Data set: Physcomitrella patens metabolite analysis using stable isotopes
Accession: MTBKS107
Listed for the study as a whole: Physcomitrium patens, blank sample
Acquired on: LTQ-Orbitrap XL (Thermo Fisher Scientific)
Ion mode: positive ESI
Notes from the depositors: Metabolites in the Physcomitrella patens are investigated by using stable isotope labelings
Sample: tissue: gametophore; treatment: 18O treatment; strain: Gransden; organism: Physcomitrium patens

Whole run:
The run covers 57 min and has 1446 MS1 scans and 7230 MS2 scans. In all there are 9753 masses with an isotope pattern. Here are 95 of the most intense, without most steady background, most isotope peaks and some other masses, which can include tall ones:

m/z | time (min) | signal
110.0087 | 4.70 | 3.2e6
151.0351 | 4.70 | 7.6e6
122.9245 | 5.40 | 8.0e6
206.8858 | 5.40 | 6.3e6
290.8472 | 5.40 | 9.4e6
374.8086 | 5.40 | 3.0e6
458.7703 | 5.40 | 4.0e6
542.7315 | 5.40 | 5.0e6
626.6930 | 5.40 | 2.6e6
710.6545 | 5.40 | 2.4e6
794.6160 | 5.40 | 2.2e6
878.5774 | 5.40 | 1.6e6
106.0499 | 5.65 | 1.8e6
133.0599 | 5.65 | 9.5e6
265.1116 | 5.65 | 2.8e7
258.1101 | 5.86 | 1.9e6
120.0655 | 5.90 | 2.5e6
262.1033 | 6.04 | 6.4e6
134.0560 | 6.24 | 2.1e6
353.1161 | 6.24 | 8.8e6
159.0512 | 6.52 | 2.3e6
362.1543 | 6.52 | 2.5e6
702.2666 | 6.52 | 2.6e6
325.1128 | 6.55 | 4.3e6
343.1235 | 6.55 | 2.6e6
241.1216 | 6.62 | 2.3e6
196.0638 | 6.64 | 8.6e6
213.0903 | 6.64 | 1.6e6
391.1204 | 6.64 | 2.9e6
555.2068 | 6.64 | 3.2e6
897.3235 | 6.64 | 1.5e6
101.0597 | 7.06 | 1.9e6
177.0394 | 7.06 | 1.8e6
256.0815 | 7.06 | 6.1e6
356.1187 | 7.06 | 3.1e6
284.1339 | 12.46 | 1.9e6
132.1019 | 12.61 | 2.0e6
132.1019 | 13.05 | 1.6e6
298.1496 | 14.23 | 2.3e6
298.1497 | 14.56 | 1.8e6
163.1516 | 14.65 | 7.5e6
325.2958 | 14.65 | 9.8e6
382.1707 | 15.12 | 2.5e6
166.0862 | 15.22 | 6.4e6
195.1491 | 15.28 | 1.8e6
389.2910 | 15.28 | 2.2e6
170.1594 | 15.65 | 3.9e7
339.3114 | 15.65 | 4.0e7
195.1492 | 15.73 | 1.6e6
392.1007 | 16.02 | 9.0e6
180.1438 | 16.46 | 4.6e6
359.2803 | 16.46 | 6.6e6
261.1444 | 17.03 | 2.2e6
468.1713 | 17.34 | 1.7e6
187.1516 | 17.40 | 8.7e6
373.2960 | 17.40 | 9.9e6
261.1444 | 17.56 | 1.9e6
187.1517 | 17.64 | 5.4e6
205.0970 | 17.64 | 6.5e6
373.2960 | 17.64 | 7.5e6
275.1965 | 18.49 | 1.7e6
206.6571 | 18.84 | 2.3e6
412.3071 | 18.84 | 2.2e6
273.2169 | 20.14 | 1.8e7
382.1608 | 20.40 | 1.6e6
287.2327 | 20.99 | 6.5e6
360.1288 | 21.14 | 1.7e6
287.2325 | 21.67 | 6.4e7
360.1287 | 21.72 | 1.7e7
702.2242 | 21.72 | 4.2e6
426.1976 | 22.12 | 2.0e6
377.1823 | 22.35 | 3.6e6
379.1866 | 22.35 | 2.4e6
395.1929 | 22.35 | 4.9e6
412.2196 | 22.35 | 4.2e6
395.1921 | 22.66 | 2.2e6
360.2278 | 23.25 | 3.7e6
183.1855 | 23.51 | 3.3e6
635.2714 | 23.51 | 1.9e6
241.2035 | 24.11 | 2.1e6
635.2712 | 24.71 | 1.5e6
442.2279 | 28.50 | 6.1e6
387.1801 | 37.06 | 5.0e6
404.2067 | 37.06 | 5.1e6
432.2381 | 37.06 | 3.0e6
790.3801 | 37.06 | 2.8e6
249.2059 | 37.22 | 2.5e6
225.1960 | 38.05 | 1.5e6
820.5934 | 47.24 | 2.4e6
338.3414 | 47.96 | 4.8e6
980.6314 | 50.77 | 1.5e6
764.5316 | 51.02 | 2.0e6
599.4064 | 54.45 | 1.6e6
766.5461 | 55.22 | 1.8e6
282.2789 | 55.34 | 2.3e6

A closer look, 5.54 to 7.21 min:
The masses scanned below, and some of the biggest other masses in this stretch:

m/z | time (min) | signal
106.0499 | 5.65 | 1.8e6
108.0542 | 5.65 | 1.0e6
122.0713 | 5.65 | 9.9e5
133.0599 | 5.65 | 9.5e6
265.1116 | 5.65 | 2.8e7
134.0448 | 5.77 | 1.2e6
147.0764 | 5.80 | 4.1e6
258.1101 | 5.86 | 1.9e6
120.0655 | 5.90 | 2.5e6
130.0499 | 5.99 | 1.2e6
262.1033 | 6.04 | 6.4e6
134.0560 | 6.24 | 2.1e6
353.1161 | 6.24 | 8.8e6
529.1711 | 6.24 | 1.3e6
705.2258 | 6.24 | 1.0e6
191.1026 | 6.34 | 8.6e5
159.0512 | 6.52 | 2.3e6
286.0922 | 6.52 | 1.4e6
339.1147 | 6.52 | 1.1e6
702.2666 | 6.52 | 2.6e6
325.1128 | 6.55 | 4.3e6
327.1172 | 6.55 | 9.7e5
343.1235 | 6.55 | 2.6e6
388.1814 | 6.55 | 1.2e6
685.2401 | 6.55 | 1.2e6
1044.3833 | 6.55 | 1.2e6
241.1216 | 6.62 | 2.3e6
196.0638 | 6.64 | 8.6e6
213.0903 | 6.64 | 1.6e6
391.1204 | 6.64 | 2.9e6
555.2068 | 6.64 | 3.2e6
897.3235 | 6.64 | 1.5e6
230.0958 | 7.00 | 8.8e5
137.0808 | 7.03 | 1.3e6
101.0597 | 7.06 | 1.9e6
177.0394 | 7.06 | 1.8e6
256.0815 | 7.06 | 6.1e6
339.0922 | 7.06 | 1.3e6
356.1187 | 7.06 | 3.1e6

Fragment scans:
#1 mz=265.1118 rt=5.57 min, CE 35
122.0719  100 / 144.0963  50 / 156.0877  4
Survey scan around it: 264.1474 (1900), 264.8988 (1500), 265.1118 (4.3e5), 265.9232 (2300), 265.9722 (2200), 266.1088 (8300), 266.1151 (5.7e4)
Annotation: Best ion formula, uncertain: C12H17N4OS+.
Peaks:
- 122.0719 C6H8N3+ (loss of C6H9NOS)

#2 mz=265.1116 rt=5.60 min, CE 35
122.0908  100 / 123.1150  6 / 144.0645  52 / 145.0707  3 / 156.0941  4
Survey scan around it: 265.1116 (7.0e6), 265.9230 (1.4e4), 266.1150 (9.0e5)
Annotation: Composition C12H17N4OS+; not identified further. This scan alone may not settle the call. Some main peaks are unassigned, so the spectrum may be mixed.

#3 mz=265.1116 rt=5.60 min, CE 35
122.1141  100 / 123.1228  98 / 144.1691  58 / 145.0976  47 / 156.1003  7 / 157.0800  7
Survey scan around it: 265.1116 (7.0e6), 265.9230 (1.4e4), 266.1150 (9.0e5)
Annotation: Composition C12H17N4OS+; not identified further. This scan alone may not settle the call. Some main peaks are unassigned, so the spectrum may be mixed.

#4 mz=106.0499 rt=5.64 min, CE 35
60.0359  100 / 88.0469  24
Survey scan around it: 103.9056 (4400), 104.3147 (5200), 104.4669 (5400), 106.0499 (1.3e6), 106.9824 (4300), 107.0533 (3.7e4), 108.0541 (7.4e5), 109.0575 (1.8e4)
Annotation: Composition C3H8NO3+; not identified further. This scan alone may not settle the call. Some main peaks are unassigned, so the spectrum may be mixed.

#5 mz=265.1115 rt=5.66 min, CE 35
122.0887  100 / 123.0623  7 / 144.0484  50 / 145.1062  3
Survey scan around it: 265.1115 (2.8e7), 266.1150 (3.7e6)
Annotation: Composition C12H17N4OS+; not identified further. This scan alone may not settle the call.

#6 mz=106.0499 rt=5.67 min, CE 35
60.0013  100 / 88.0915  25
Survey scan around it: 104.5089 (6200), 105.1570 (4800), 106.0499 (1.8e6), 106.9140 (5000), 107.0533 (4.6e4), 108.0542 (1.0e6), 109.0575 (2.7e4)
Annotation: Composition C3H8NO3+; not identified further. This scan alone may not settle the call. Some main peaks are unassigned, so the spectrum may be mixed.

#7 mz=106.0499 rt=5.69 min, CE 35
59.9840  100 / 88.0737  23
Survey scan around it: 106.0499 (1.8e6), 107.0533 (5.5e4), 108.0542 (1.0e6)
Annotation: Composition C3H8NO3+; not identified further. This scan alone may not settle the call.

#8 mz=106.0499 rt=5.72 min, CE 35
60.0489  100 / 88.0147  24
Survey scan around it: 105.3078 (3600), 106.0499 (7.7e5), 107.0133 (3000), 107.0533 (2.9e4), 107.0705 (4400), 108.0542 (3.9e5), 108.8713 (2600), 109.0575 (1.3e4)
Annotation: Composition C3H8NO3+; not identified further. This scan alone may not settle the call. Some main peaks are unassigned, so the spectrum may be mixed.

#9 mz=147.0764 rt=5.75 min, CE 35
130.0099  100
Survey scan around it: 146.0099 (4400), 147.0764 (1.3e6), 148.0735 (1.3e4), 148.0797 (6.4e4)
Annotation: Composition C5H11N2O3+; not identified further. This scan alone may not settle the call. Some main peaks are unassigned, so the spectrum may be mixed.

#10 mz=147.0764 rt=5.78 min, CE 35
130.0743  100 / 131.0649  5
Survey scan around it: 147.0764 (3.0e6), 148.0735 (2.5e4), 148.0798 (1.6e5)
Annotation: Composition C5H11N2O3+; not identified further.

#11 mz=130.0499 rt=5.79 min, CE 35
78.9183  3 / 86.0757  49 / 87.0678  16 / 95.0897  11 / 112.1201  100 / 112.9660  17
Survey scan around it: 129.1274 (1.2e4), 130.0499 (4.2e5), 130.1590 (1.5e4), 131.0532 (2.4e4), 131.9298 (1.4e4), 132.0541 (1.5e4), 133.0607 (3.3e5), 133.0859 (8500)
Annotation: Best ion formula, uncertain: C5H8NO3+. Some main peaks are unassigned, so the spectrum may be mixed.

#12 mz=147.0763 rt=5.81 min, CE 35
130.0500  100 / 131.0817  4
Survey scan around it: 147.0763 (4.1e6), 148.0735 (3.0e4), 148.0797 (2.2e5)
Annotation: Best ion formula, uncertain: C5H11N2O3+. This scan alone may not settle the call.
Peaks:
- 130.0500 C5H8NO3+ (loss of NH3)

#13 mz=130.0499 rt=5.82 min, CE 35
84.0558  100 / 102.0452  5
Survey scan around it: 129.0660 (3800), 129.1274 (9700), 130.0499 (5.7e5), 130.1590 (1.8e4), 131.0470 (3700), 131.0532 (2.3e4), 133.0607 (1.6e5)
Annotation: Best ion formula, uncertain: C5H8NO3+.

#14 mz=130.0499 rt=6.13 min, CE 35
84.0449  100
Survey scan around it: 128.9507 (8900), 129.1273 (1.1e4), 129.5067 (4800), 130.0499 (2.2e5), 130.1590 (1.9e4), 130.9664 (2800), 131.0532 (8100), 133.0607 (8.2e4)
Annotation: Composition C5H8NO3+; not identified further.
Candidates for C5H7NO3 [M+H]+, with the chance of each:
- Pyroglutamic acid, O=C1CCC(C(=O)O)N1 (0.26)
- none of these (0.74)
Peaks:
- 84.0449 C4H6NO+ (loss of CH2O2)

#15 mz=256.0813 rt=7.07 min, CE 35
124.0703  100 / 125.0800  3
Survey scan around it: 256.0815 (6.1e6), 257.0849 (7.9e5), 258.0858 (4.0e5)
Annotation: Composition C11H14NO6+; not identified further. This scan alone may not settle the call. Some main peaks are unassigned, so the spectrum may be mixed.

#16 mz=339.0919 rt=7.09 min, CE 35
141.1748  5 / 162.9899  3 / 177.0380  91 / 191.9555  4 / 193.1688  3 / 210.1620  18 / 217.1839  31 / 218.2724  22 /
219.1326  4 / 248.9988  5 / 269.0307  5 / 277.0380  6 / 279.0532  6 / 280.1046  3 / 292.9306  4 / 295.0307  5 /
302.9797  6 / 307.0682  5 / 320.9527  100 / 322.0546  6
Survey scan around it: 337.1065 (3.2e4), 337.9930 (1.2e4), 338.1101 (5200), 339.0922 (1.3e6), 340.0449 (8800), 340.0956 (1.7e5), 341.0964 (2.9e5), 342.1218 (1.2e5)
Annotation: Best ion formula, uncertain: C12H19O11+. Some main peaks are unassigned, so the spectrum may be mixed.

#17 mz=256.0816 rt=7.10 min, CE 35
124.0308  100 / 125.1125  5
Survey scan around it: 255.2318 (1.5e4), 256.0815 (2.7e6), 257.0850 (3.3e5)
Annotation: Composition C11H14NO6+; not identified further. This scan alone may not settle the call.

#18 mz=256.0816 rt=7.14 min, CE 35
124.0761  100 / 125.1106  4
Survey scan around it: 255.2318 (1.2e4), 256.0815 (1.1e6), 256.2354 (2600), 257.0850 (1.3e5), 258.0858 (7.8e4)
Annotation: Composition C11H14NO6+; not identified further.
Peaks:
- 124.0761 C7H10NO+ (loss of C4H4O5)

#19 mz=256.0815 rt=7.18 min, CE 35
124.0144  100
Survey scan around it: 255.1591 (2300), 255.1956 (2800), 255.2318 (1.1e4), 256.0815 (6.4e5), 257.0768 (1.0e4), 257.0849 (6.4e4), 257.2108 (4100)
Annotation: Composition C11H14NO6+; not identified further. This scan alone may not settle the call.

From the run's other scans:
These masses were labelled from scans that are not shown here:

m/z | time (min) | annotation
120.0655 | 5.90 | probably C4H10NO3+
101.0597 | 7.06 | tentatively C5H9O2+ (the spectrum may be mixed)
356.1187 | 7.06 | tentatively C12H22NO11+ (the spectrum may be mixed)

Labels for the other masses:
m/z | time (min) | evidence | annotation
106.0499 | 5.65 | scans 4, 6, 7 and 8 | probably C3H8NO3+ (the spectrum may be mixed)
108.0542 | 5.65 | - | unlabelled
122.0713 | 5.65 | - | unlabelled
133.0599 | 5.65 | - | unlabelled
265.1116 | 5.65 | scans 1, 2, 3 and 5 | tentatively C12H17N4OS+
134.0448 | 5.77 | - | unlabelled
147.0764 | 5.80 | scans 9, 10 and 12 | probably C5H11N2O3+ (the spectrum may be mixed)
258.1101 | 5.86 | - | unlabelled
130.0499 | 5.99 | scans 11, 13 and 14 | tentatively C5H8NO3+ (the spectrum may be mixed)
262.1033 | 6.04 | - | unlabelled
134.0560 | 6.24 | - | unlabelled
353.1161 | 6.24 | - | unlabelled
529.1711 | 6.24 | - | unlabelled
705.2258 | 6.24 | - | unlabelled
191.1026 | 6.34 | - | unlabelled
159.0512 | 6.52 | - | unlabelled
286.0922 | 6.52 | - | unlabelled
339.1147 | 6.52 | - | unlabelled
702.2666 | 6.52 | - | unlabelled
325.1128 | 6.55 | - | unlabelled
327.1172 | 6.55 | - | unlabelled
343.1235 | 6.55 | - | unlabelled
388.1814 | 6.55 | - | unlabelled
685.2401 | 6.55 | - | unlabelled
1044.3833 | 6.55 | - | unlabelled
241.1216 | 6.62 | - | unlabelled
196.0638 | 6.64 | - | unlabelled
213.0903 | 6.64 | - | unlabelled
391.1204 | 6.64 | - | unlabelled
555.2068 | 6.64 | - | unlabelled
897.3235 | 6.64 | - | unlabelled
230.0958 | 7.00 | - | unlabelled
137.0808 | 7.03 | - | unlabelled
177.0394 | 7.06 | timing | probably an in-source fragment of the molecule that gives 339.0922 (tentatively C12H19O11+)
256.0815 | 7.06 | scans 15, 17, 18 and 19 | probably C11H14NO6+ (the spectrum may be mixed)
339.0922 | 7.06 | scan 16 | tentatively C12H19O11+ (the spectrum may be mixed)